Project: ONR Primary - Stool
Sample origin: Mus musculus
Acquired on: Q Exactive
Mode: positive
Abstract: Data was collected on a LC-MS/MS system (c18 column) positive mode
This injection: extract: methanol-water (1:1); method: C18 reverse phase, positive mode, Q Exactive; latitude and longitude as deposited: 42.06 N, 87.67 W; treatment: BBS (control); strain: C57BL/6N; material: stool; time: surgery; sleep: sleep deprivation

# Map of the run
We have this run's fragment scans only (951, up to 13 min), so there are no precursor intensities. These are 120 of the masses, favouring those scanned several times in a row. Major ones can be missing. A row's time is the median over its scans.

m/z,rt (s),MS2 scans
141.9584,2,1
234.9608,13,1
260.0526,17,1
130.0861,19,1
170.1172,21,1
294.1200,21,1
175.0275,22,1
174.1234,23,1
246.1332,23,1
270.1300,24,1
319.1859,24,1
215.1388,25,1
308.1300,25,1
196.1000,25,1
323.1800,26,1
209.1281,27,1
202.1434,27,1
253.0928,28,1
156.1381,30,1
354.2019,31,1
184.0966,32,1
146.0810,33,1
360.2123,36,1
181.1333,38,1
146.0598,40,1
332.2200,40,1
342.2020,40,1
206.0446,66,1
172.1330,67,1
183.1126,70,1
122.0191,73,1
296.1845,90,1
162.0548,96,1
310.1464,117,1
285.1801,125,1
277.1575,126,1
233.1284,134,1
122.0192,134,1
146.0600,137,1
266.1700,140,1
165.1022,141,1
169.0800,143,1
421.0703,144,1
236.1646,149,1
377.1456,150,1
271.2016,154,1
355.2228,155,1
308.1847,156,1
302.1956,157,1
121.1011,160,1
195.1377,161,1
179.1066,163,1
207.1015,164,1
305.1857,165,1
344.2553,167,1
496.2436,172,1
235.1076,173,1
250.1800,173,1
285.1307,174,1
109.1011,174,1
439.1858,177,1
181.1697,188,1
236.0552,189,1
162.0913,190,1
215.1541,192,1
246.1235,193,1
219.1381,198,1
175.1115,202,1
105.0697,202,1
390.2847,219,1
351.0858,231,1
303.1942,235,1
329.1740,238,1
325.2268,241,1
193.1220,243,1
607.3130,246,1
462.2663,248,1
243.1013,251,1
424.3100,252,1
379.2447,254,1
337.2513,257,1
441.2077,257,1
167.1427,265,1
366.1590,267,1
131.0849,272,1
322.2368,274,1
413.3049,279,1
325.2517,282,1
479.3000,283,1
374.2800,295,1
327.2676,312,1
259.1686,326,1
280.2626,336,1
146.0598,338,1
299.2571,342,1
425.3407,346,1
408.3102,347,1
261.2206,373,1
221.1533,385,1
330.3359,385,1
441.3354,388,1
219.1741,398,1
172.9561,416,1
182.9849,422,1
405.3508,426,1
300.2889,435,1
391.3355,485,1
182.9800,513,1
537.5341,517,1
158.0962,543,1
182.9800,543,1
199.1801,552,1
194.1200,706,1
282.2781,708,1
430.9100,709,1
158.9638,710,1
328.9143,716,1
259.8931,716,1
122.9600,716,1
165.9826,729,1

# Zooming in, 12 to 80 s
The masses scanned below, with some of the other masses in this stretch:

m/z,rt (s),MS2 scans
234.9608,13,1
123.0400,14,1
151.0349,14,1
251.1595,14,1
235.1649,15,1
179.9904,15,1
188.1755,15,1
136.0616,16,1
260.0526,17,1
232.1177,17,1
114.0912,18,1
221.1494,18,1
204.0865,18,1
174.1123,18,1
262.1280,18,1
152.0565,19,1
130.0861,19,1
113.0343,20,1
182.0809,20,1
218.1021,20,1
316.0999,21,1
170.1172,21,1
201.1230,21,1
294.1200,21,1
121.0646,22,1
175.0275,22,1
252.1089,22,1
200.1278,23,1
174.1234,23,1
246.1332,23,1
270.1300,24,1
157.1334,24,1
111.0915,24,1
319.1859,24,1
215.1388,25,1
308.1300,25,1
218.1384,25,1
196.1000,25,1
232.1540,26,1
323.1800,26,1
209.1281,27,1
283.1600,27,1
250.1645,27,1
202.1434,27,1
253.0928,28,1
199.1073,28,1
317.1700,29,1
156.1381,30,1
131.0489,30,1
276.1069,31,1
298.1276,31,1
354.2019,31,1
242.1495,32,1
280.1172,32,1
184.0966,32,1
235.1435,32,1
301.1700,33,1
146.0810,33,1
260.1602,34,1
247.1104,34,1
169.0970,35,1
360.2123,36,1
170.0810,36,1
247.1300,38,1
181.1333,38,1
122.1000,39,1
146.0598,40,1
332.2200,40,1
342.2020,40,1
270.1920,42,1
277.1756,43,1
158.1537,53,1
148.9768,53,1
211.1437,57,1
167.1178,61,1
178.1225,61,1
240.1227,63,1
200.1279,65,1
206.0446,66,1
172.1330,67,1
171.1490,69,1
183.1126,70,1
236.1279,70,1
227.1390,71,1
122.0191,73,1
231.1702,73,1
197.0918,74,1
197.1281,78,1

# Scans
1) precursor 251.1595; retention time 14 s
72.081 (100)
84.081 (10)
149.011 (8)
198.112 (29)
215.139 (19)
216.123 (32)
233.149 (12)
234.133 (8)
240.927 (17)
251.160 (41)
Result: Ion C10H23N2O5+, likely [M+H]+ of C10H22N2O5; structure open. Likely class: Organooxygen compounds.
Ranked candidates for C10H22N2O5 [M+H]+:
- NCCCCNCC(=O)C(O)C(O)C(O)CO (in silico) (0.05)
- NCCCCNC1C(O)OC(CO)C(O)C1O (in silico) (0.04)
- NCCCCNCC1(O)OC(CO)C(O)C1O (in silico) (0.04)
- NCCCCNC(C=O)C(O)C(O)C(O)CO (in silico) (0.03)
- something else (0.84)
Annotated peaks:
- m/z 72.081 C4H10N+ (C6H13NO5 lost)
- m/z 84.081 C5H10N+ (C5H13NO5 lost)
- m/z 198.112 C10H16NO3+ (2 H2O + NH3 lost)
- m/z 215.139 C10H19N2O3+ (2 H2O lost)
- m/z 216.123 C10H18NO4+ (H2O + NH3 lost)
- m/z 233.149 C10H21N2O4+ (H2O lost)
- m/z 234.133 C10H20NO5+ (NH3 lost)
- m/z 251.160 C10H23N2O5+ (precursor)

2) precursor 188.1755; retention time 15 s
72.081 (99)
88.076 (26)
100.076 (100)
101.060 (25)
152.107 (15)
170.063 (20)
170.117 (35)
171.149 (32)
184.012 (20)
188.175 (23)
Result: Ion C9H22N3O+, likely [M+H]+ of C9H21N3O; structure open. Likely class: Carboximidic acids and derivatives.
Ranked candidates for C9H21N3O [M+H]+:
- N1-Acetylspermidine, CC(=O)NCCCNCCCCN (0.28)
- something else (0.72)
Annotated peaks:
- m/z 72.081 C4H10N+ (C5H12N2O lost)
- m/z 88.076 C4H10NO+ (C5H12N2 lost)
- m/z 100.076 C5H10NO+ (C4H12N2 lost)
- m/z 171.149 C9H19N2O+ (NH3 lost)
- m/z 188.175 C9H22N3O+ (precursor)

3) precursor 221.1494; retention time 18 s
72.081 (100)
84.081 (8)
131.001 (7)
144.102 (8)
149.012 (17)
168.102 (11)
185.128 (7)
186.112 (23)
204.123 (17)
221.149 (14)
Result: Ion C9H21N2O4+, likely [M+H]+ of C9H20N2O4; structure open. Likely class: Organooxygen compounds.
Ranked candidates for C9H20N2O4 [M+H]+:
- NCCCCNCC(=O)C(O)C(O)CO (in silico) (0.18)
- 2-(4-aminobutylamino)oxane-3,4,5-triol, NCCCCNC1OCC(O)C(O)C1O (0.07)
- something else (0.75)
Annotated peaks:
- m/z 72.081 C4H10N+ (C5H11NO4 lost)
- m/z 84.081 C5H10N+ (C4H11NO4 lost)
- m/z 144.102 C7H14NO2+ (C2H7NO2 lost)
- m/z 168.102 C9H14NO2+ (2 H2O + NH3 lost)
- m/z 185.128 C9H17N2O2+ (2 H2O lost)
- m/z 186.112 C9H16NO3+ (H2O + NH3 lost)
- m/z 204.123 C9H18NO4+ (NH3 lost)
- m/z 221.149 C9H21N2O4+ (precursor)

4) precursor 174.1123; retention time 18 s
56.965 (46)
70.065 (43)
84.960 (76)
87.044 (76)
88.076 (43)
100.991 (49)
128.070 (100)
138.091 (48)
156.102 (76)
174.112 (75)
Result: Ion C8H16NO3+, likely [M+H]+ of C8H15NO3; structure open.
Ranked candidates for C8H15NO3 [M+H]+:
- swainsonine, OC1CN2CCCC(O)C2C1O (0.10)
- something else (0.90)
Annotated peaks:
- m/z 70.065 C4H8N+ (C4H8O3 lost)
- m/z 87.044 C4H7O2+ (C4H9NO lost)
- m/z 88.076 C4H10NO+ (C4H6O2 lost)
- m/z 128.070 C6H10NO2+ (C2H6O lost)
- m/z 138.091 C8H12NO+ (2 H2O lost)
- m/z 156.102 C8H14NO2+ (H2O lost)
- m/z 174.112 C8H16NO3+ (precursor)

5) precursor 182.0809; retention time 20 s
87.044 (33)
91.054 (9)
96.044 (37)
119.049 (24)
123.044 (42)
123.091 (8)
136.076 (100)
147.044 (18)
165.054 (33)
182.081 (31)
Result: Tentative: Tyrosine (C9H11NO3, [M+H]+), NC(Cc1ccc(O)cc1)C(=O)O, or a close isomer. (Organic acids and derivatives > Carboxylic acids and derivatives).
Annotated peaks:
- m/z 91.054 C7H7+ (C2H5NO3 lost)
- m/z 119.049 C8H7O+ (CH5NO2 lost)
- m/z 123.044 C7H7O2+ (C2H5NO lost)
- m/z 136.076 C8H10NO+ (CH2O2 lost)
- m/z 147.044 C9H7O2+ (H2O + NH3 lost)
- m/z 165.054 C9H9O3+ (NH3 lost)
- m/z 182.081 C9H12NO3+ (precursor)

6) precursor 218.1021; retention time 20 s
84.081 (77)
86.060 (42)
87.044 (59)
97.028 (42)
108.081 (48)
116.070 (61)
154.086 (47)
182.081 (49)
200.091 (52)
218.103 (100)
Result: Ion C9H16NO5+, likely [M+H]+ of C9H15NO5; structure open.
Annotated peaks:
- m/z 84.081 C5H10N+ (C4H6O5 lost)
- m/z 86.060 C4H8NO+ (C5H8O4 lost)
- m/z 87.044 C4H7O2+ (C5H9NO3 lost)
- m/z 97.028 C5H5O2+ (C4H11NO3 lost)
- m/z 108.081 C7H10N+ (C2H6O5 lost)
- m/z 116.070 C5H10NO2+ (C4H6O3 lost)
- m/z 154.086 C8H12NO2+ (CH2O2 + H2O lost)
- m/z 182.081 C9H12NO3+ (2 H2O lost)
- m/z 200.091 C9H14NO4+ (H2O lost)
- m/z 218.103 C9H16NO5+ (precursor)

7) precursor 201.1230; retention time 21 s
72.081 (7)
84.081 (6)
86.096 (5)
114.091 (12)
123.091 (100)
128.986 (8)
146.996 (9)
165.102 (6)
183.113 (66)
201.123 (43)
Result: Ion formula C9H17N2O3+; adduct and structure open.
Ranked candidates for C9H16N2O3 [M+H]+:
- 4-amino-5-oxo-5-pyrrolidin-1-ylpentanoic acid, NC(CCC(=O)O)C(=O)N1CCCC1 (0.13)
- something else (0.87)
Annotated peaks:
- m/z 72.081 C4H10N+ (C5H7NO3 lost)
- m/z 84.081 C5H10N+ (C4H7NO3 lost)
- m/z 86.096 C5H12N+ (C4H5NO3 lost)
- m/z 114.091 C6H12NO+ (C3H5NO2 lost)
- m/z 123.091 C7H11N2+ (C2H6O3 lost)
- m/z 165.102 C9H13N2O+ (2 H2O lost)
- m/z 183.113 C9H15N2O2+ (H2O lost)
- m/z 201.123 C9H17N2O3+ (precursor)

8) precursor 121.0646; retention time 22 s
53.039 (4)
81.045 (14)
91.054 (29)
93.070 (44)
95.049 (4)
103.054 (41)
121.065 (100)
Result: Ion formula C8H9O+; adduct and structure open. May be an in-source fragment.
Annotated peaks:
- m/z 53.039 C4H5+ (C4H4O lost)
- m/z 91.054 C7H7+ (CH2O lost)
- m/z 93.070 C7H9+ (CO lost)
- m/z 95.049 C6H7O+ (C2H2 lost)
- m/z 103.054 C8H7+ (H2O lost)
- m/z 121.065 C8H9O+ (precursor)

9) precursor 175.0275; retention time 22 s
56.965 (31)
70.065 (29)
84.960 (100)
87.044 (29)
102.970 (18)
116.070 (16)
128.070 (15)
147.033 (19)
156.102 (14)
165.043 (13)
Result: Likely calcium adduct ion: CaC5H11O4+.

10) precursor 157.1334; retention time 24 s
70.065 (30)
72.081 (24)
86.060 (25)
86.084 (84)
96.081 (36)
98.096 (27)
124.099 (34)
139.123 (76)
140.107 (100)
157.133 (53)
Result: Ion formula C8H17N2O+; adduct and structure open.
Annotated peaks:
- m/z 70.065 C4H8N+ (C4H9NO lost)
- m/z 72.081 C4H10N+ (C4H7NO lost)
- m/z 86.060 C4H8NO+ (C4H9N lost)
- m/z 96.081 C6H10N+ (C2H7NO lost)
- m/z 98.096 C6H12N+ (C2H5NO lost)
- m/z 139.123 C8H15N2+ (H2O lost)
- m/z 140.107 C8H14NO+ (NH3 lost)
- m/z 157.133 C8H17N2O+ (precursor)

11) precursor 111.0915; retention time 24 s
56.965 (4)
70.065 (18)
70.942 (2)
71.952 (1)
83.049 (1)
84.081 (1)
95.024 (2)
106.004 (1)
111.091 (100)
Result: Ion formula probably C6H11N2+. This spectrum alone may not be enough to confirm it.
Annotated peaks:
- m/z 70.065 C4H8N+ (C2H3N lost)
- m/z 84.081 C5H10N+ (HCN lost)
- m/z 111.091 C6H11N2+ (precursor)

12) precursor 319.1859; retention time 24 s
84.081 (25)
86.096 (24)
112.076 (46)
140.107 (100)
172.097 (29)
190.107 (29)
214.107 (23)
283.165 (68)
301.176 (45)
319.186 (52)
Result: Ion formula probably C14H27N2O6+.
Annotated peaks:
- m/z 84.081 C5H10N+
- m/z 86.096 C5H12N+
- m/z 112.076 C6H10NO+
- m/z 140.107 C8H14NO+ (C6H13NO5 lost)
- m/z 172.097 C8H14NO3+ (C6H13NO3 lost)
- m/z 190.107 C8H16NO4+ (C6H11NO2 lost)
- m/z 214.107 C10H16NO4+ (C4H11NO2 lost)
- m/z 283.165 C14H23N2O4+ (2 H2O lost)
- m/z 301.176 C14H25N2O5+ (H2O lost)
- m/z 319.186 C14H27N2O6+ (precursor)

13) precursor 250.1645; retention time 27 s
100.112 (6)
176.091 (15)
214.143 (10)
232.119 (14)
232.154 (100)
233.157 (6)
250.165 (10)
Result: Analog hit: *NC(C=O)C(O)C(O)C(O)CO with * = one 10:1 alkyl chain | [M+H]+ | delta -68.0626 | -C5H8. That gives C11H23NO5 ([M+H]+). The scaffold is a hypothesis.
Annotated peaks:
- m/z 100.112 C6H14N+ (C5H10O5 lost)
- m/z 176.091 C7H14NO4+ (C4H10O lost)
- m/z 214.143 C11H20NO3+ (2 H2O lost)
- m/z 232.154 C11H22NO4+ (H2O lost)
- m/z 250.165 C11H24NO5+ (precursor)

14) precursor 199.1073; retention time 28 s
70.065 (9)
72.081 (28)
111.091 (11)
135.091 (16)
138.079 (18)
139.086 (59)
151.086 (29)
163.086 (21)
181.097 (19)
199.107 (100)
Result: Ion C9H15N2O3+, likely [M+H]+ of C9H14N2O3; structure open.
Annotated peaks:
- m/z 70.065 C4H8N+ (C5H7NO3 lost)
- m/z 72.081 C4H10N+ (C5H5NO3 lost)
- m/z 111.091 C6H11N2+ (C3H4O3 lost)
- m/z 135.091 C8H11N2+ (CH2O2 + H2O lost)
- m/z 138.079 C7H10N2O+•
- m/z 139.086 C7H11N2O+ (C2H4O2 lost)
- m/z 151.086 C8H11N2O+ (CH4O2 lost)
- m/z 163.086 C9H11N2O+ (2 H2O lost)
- m/z 181.097 C9H13N2O2+ (H2O lost)
- m/z 199.107 C9H15N2O3+ (precursor)

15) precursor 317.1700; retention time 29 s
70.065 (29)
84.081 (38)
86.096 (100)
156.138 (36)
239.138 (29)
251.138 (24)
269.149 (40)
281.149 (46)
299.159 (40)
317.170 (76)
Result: Ion C14H25N2O6+, likely [M+H]+ of C14H24N2O6; structure open.
Ranked candidates for C14H24N2O6 [M+H]+:
- CC(c1cnc(C(C)C(O)C(O)CO)cn1)C(O)C(O)CO (0.09)
- CC(C(O)CO)C(O)c1cnc(C(O)C(C)C(O)CO)cn1 (0.05)
- CC(C)CC(NC(=O)C(=O)NC(CC(C)C)C(=O)O)C(=O)O (0.04)
- something else (0.82)
Annotated peaks:
- m/z 70.065 C4H8N+
- m/z 84.081 C5H10N+
- m/z 86.096 C5H12N+
- m/z 156.138 C9H18NO+ (C5H7NO5 lost)
- m/z 239.138 C12H19N2O3+ (C2H6O3 lost)
- m/z 251.138 C13H19N2O3+
- m/z 269.149 C13H21N2O4+ (CH4O2 lost)
- m/z 281.149 C14H21N2O4+ (2 H2O lost)
- m/z 299.159 C14H23N2O5+ (H2O lost)
- m/z 317.170 C14H25N2O6+ (precursor)

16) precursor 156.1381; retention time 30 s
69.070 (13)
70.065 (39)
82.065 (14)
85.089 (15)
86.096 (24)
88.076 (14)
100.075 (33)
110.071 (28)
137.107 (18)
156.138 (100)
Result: Ion formula C9H18NO+; adduct and structure open.
Annotated peaks:
- m/z 69.070 C5H9+ (C4H9NO lost)
- m/z 70.065 C4H8N+ (C5H10O lost)
- m/z 82.065 C5H8N+ (C4H10O lost)
- m/z 86.096 C5H12N+ (C4H6O lost)
- m/z 88.076 C4H10NO+ (C5H8 lost)
- m/z 100.075 C5H10NO+ (C4H8 lost)
- m/z 156.138 C9H18NO+ (precursor)

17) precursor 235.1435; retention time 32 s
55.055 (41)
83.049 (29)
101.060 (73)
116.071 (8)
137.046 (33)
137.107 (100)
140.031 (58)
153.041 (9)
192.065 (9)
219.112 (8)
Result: Ion formula probably C13H19N2O2+.
Annotated peaks:
- m/z 55.055 C4H7+ (C9H12N2O2 lost)
- m/z 83.049 C5H7O+ (C8H12N2O lost)
- m/z 101.060 C5H9O2+ (C8H10N2 lost)
- m/z 116.071 C5H10NO2+ (C8H9N lost)
- m/z 137.107 C8H13N2+ (C5H6O2 lost)
- m/z 219.112 C12H15N2O2+ (CH4 lost)

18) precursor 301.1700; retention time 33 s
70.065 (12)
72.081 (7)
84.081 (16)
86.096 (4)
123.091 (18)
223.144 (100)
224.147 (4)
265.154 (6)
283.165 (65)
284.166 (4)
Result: Fragments with one fitting formula: 123.091 C7H11N2+, 84.081 C5H10N+, 72.081 C4H10N+, 70.065 C4H8N+. Often a marker: 84.081 (lysine or pipecolate immonium); isomers are possible. No formula scored well. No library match.

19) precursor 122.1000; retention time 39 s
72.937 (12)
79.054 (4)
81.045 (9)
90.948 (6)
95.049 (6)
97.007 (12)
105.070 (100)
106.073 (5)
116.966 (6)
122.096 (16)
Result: No formula scored well. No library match.

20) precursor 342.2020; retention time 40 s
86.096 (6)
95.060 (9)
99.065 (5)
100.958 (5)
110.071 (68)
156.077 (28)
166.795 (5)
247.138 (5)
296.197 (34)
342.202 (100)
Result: Ion C16H28N3O5+, likely [M+H]+ of C16H27N3O5; structure open. Likely class: Carboxylic acids and derivatives.
Ranked candidates for C16H27N3O5 [M+H]+:
- O=C(CC(O)CCCCCCCO)NC(Cc1cnc[nH]1)C(=O)O (in silico) (0.16)
- something else (0.84)
Annotated peaks:
- m/z 86.096 C5H12N+
- m/z 95.060 C5H7N2+
- m/z 110.071 C5H8N3+
- m/z 156.077 C6H10N3O2+ (C10H18O3 lost)
- m/z 296.197 C15H26N3O3+ (CH2O2 lost)
- m/z 342.202 C16H28N3O5+ (precursor)

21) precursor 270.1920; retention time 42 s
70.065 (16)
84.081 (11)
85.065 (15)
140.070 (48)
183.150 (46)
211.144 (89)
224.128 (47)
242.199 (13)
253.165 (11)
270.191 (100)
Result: Ion C12H24N5O2+, likely [M+H]+ of C12H23N5O2; structure open. Likely class: Carboxylic acids and derivatives.
Ranked candidates for C12H23N5O2 [M+H]+:
- cyclo(L-Leu-Arg), CC(C)CC1NC(=O)C(CCCNC(=N)N)NC1=O (0.45)
- CCC(C)C1NC(=O)C(CCCNC(=N)N)NC1=O (in silico) (0.04)
- something else (0.51)
Annotated peaks:
- m/z 70.065 C4H8N+
- m/z 84.081 C5H10N+ (C7H14N4O2 lost)
- m/z 85.065 C5H9O+ (C7H15N5O lost)
- m/z 140.070 C7H10NO2+ (C5H14N4 lost)
- m/z 183.150 C10H19N2O+ (C2H5N3O lost)
- m/z 211.144 C11H19N2O2+ (CH5N3 lost)
- m/z 253.165 C12H21N4O2+ (NH3 lost)
- m/z 270.191 C12H24N5O2+ (precursor)

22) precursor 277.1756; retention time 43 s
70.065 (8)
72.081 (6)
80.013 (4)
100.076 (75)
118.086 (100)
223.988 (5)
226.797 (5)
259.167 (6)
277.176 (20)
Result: Ion C12H25N2O5+, likely [M+H]+ of C12H24N2O5; structure open. Likely class: Carboxylic acids and derivatives.
Annotated peaks:
- m/z 70.065 C4H8N+
- m/z 72.081 C4H10N+
- m/z 80.013 C4H2NO+
- m/z 100.076 C5H10NO+ (C7H15NO4 lost)
- m/z 118.086 C5H12NO2+ (C7H13NO3 lost)
- m/z 277.176 C12H25N2O5+ (precursor)

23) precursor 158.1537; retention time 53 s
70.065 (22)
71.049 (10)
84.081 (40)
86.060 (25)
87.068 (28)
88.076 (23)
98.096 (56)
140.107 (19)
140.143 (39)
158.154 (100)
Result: Ion C9H20NO+, likely [M+H]+ of C9H19NO; structure open.
Annotated peaks:
- m/z 70.065 C4H8N+ (C5H12O lost)
- m/z 71.049 C4H7O+ (C5H13N lost)
- m/z 84.081 C5H10N+ (C4H10O lost)
- m/z 86.060 C4H8NO+ (C5H12 lost)
- m/z 88.076 C4H10NO+ (C5H10 lost)
- m/z 98.096 C6H12N+ (C3H8O lost)
- m/z 140.143 C9H18N+ (H2O lost)
- m/z 158.154 C9H20NO+ (precursor)

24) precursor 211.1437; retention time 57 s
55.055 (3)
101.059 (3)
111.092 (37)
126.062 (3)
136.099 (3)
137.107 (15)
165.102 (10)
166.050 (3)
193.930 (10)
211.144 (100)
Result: Ion formula C11H19N2O2+; adduct and structure open.
Annotated peaks:
- m/z 55.055 C4H7+ (C7H12N2O2 lost)
- m/z 101.059 C5H9O2+ (C6H10N2 lost)
- m/z 111.092 C6H11N2+ (C5H8O2 lost)
- m/z 137.107 C8H13N2+ (C3H6O2 lost)
- m/z 165.102 C9H13N2O+ (C2H6O lost)
- m/z 211.144 C11H19N2O2+ (precursor)

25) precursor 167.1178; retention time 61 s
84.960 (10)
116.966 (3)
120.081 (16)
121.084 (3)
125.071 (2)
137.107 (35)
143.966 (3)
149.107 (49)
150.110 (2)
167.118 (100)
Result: Ion formula C9H15N2O+; adduct and structure open.
Annotated peaks:
- m/z 120.081 C8H10N+ (CH5NO lost)
- m/z 125.071 C6H9N2O+ (C3H6 lost)
- m/z 137.107 C8H13N2+ (CH2O lost)
- m/z 149.107 C9H13N2+ (H2O lost)
- m/z 167.118 C9H15N2O+ (precursor)

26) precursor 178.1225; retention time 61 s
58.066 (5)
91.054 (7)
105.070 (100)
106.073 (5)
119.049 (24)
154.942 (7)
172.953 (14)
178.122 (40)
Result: Ion formula C11H16NO+; adduct and structure open.
Annotated peaks:
- m/z 58.066 C3H8N+ (C8H8O lost)
- m/z 91.054 C7H7+ (C4H9NO lost)
- m/z 105.070 C8H9+ (C3H7NO lost)
- m/z 119.049 C8H7O+ (C3H9N lost)
- m/z 178.122 C11H16NO+ (precursor)

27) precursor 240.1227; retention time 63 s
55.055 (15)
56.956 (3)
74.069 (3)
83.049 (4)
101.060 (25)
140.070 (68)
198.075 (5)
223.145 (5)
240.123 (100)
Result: Ion formula C12H18NO4+; adduct and structure open.
Ranked candidates for C12H17NO4 [M+H]+:
- CCc1c(O)c(=O)ccn1CCCCC(=O)O (in silico) (0.17)
- something else (0.83)
Annotated peaks:
- m/z 55.055 C4H7+ (C8H11NO4 lost)
- m/z 83.049 C5H7O+ (C7H11NO3 lost)
- m/z 101.060 C5H9O2+ (C7H9NO2 lost)
- m/z 140.070 C7H10NO2+ (C5H8O2 lost)
- m/z 240.123 C12H18NO4+ (precursor)

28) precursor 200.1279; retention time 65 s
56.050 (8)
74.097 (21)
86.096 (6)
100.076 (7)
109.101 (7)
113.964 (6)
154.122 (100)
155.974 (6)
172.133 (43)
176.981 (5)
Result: Ion formula C10H18NO3+; adduct and structure open.
Annotated peaks:
- m/z 56.050 C3H6N+ (C7H12O3 lost)
- m/z 74.097 C4H12N+ (C6H6O3 lost)
- m/z 86.096 C5H12N+ (C5H6O3 lost)
- m/z 100.076 C5H10NO+ (C5H8O2 lost)
- m/z 109.101 C8H13+ (C2H5NO3 lost)
- m/z 154.122 C9H16NO+ (CH2O2 lost)
- m/z 172.133 C9H18NO2+ (CO lost)

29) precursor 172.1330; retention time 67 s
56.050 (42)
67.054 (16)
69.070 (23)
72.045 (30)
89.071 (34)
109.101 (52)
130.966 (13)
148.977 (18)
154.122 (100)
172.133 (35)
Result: Ion formula C9H18NO2+; adduct and structure open.
Annotated peaks:
- m/z 56.050 C3H6N+ (C6H12O2 lost)
- m/z 67.054 C5H7+ (C4H11NO2 lost)
- m/z 69.070 C5H9+ (C4H9NO2 lost)
- m/z 72.045 C3H6NO+ (C6H12O lost)
- m/z 109.101 C8H13+ (CH5NO2 lost)
- m/z 154.122 C9H16NO+ (H2O lost)
- m/z 172.133 C9H18NO2+ (precursor)

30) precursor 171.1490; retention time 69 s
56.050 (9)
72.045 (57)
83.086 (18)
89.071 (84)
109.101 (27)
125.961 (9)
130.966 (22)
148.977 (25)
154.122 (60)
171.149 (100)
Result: Ion C9H19N2O+, likely [M+H]+ of C9H18N2O; structure open.
Annotated peaks:
- m/z 56.050 C3H6N+ (C6H13NO lost)
- m/z 72.045 C3H6NO+ (C6H13N lost)
- m/z 83.086 C6H11+ (C3H8N2O lost)
- m/z 89.071 C3H9N2O+ (C6H10 lost)
- m/z 109.101 C8H13+ (CH6N2O lost)
- m/z 154.122 C9H16NO+ (NH3 lost)
- m/z 171.149 C9H19N2O+ (precursor)

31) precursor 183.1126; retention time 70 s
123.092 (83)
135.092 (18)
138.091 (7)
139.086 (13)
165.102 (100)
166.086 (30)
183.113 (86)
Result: Ion formula C9H15N2O2+; adduct and structure open.
Annotated peaks:
- m/z 123.092 C7H11N2+ (C2H4O2 lost)
- m/z 135.092 C8H11N2+ (CH4O2 lost)
- m/z 138.091 C8H12NO+ (CH3NO lost)
- m/z 139.086 C7H11N2O+ (C2H4O lost)
- m/z 165.102 C9H13N2O+ (H2O lost)
- m/z 166.086 C9H12NO2+ (NH3 lost)
- m/z 183.113 C9H15N2O2+ (precursor)

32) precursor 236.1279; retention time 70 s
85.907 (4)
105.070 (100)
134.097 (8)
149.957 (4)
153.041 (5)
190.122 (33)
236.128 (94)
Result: Ion C13H18NO3+, likely [M+H]+ of C13H17NO3; structure open.
Annotated peaks:
- m/z 105.070 C8H9+ (C5H9NO3 lost)
- m/z 134.097 C9H12N+ (C4H6O3 lost)
- m/z 190.122 C12H16NO+ (CH2O2 lost)
- m/z 236.128 C13H18NO3+ (precursor)

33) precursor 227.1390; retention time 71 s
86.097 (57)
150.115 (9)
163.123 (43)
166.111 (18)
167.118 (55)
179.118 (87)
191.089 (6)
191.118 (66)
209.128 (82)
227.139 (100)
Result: Ion formula probably C11H19N2O3+.
Annotated peaks:
- m/z 86.097 C5H12N+ (C6H7NO3 lost)
- m/z 150.115 C9H14N2+•
- m/z 163.123 C10H15N2+ (CH2O2 + H2O lost)
- m/z 167.118 C9H15N2O+ (C2H4O2 lost)
- m/z 179.118 C10H15N2O+ (CH4O2 lost)
- m/z 191.118 C11H15N2O+ (2 H2O lost)
- m/z 209.128 C11H17N2O2+ (H2O lost)
- m/z 227.139 C11H19N2O3+ (precursor)

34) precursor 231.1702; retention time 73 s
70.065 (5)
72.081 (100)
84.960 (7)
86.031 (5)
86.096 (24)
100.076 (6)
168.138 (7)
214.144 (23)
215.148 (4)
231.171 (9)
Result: Ion C11H23N2O3+, likely [M+H]+ of C11H22N2O3; structure open. Likely class: Carboxylic acids and derivatives.
Ranked candidates for C11H22N2O3 [M+H]+:
- Valylleucine, CC(C)CC(NC(=O)C(N)C(C)C)C(=O)O (0.15)
- ValylIsoleucine, CCC(C)C(NC(=O)C(N)C(C)C)C(=O)O (0.09)
- something else (0.76)
Annotated peaks:
- m/z 70.065 C4H8N+ (C7H15NO3 lost)
- m/z 72.081 C4H10N+ (C7H13NO3 lost)
- m/z 86.096 C5H12N+ (C6H11NO3 lost)
- m/z 100.076 C5H10NO+ (C6H13NO2 lost)
- m/z 168.138 C10H18NO+ (CH5NO2 lost)
- m/z 214.144 C11H20NO3+ (NH3 lost)
- m/z 231.171 C11H23N2O3+ (precursor)

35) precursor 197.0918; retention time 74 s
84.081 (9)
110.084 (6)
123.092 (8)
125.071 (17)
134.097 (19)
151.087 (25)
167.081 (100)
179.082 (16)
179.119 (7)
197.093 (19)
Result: Ion formula C9H13N2O3+; adduct and structure open.
Annotated peaks:
- m/z 84.081 C5H10N+ (C4H3NO3 lost)
- m/z 123.092 C7H11N2+ (C2H2O3 lost)
- m/z 125.071 C6H9N2O+ (C3H4O2 lost)
- m/z 151.087 C8H11N2O+ (CH2O2 lost)
- m/z 167.081 C8H11N2O2+ (CH2O lost)
- m/z 179.082 C9H11N2O2+ (H2O lost)
- m/z 197.093 C9H13N2O3+ (precursor)

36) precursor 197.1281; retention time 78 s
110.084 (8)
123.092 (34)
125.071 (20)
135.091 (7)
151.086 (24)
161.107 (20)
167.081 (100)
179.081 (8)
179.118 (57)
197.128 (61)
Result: Ion formula C10H17N2O2+; adduct and structure open.
Annotated peaks:
- m/z 123.092 C7H11N2+ (C3H6O2 lost)
- m/z 125.071 C6H9N2O+ (C4H8O lost)
- m/z 135.091 C8H11N2+ (C2H6O2 lost)
- m/z 151.086 C8H11N2O+ (C2H6O lost)
- m/z 161.107 C10H13N2+ (2 H2O lost)
- m/z 167.081 C8H11N2O2+ (C2H6 lost)
- m/z 179.118 C10H15N2O+ (H2O lost)
- m/z 197.128 C10H17N2O2+ (precursor)

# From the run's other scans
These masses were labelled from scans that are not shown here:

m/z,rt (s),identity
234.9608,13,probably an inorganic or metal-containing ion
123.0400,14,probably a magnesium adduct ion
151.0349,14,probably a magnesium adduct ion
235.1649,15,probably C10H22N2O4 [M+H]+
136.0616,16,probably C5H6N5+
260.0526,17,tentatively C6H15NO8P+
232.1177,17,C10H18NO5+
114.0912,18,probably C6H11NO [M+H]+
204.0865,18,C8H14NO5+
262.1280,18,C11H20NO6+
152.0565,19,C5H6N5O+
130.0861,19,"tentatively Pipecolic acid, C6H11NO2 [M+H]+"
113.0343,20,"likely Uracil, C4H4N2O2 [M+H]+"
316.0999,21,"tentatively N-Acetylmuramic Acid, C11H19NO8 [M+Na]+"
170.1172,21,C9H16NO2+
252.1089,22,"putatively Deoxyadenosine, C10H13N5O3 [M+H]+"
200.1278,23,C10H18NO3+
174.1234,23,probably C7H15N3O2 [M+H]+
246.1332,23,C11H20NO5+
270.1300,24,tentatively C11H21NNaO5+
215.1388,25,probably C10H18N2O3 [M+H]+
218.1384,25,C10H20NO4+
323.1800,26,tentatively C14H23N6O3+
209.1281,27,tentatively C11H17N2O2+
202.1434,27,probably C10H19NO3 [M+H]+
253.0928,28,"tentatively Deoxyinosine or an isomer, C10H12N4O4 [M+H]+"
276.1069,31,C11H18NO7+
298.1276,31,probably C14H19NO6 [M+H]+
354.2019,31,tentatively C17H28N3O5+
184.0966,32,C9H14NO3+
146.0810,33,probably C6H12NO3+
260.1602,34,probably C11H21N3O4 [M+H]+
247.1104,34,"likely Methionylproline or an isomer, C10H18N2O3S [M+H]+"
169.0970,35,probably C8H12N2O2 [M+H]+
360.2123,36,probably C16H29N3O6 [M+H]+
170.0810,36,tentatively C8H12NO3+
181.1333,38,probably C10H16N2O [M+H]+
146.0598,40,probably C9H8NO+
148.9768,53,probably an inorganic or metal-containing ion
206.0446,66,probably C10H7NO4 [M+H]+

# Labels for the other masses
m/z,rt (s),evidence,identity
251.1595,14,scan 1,probably C10H22N2O5 [M+H]+
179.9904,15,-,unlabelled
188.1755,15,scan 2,probably C9H21N3O [M+H]+
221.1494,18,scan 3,probably C9H20N2O4 [M+H]+
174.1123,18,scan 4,probably C8H15NO3 [M+H]+
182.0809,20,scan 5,"tentatively Tyrosine or an isomer, C9H11NO3 [M+H]+"
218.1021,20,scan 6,probably C9H15NO5 [M+H]+
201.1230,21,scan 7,C9H17N2O3+
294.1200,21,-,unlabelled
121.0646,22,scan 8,C8H9O+
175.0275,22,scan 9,probably a calcium adduct ion
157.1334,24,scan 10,C8H17N2O+
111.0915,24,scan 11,tentatively C6H11N2+
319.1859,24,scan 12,tentatively C14H27N2O6+
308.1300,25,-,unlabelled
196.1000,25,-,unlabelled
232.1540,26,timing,probably [M+H-H2O]+ of the molecule that gives 250.1645 (C11H23NO5)
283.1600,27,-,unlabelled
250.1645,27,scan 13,probably C11H23NO5 [M+H]+
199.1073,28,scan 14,probably C9H14N2O3 [M+H]+
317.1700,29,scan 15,probably C14H24N2O6 [M+H]+
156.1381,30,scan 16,C9H18NO+
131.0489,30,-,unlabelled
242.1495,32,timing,probably [M+H-H2O]+ of the molecule that gives 260.1602 (C11H21N3O4)
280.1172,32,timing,probably [M+H-H2O]+ of the molecule that gives 298.1276 (C14H19NO6)
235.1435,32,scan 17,tentatively C13H19N2O2+
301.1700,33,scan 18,unlabelled
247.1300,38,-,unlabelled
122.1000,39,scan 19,unlabelled
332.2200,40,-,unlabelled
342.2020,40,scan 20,probably C16H27N3O5 [M+H]+
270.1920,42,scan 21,probably C12H23N5O2 [M+H]+
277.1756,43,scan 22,probably C12H24N2O5 [M+H]+
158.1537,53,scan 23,probably C9H19NO [M+H]+
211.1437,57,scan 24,C11H19N2O2+
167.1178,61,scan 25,C9H15N2O+
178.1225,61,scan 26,C11H16NO+
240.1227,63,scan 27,C12H18NO4+
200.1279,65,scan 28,C10H18NO3+
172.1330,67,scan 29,C9H18NO2+
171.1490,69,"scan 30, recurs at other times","probably C9H18N2O [M+H]+ (perhaps background, or a peak's tail)"
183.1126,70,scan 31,C9H15N2O2+
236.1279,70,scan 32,probably C13H17NO3 [M+H]+
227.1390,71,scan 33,tentatively C11H19N2O3+
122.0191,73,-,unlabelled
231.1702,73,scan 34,probably C11H22N2O3 [M+H]+
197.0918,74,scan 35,C9H13N2O3+
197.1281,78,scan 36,C10H17N2O2+

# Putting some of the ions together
- At 27 s, 2 masses probably come from one molecule, C11H23NO5: 250.1645 [M+H]+ and 232.1540 [M+H-H2O]+.
- At 31 s, 2 masses probably come from one molecule, C14H19NO6: 298.1276 [M+H]+ and 280.1172 [M+H-H2O]+.
- At 34 s, 2 masses probably come from one molecule, C11H21N3O4: 260.1602 [M+H]+ and 242.1495 [M+H-H2O]+.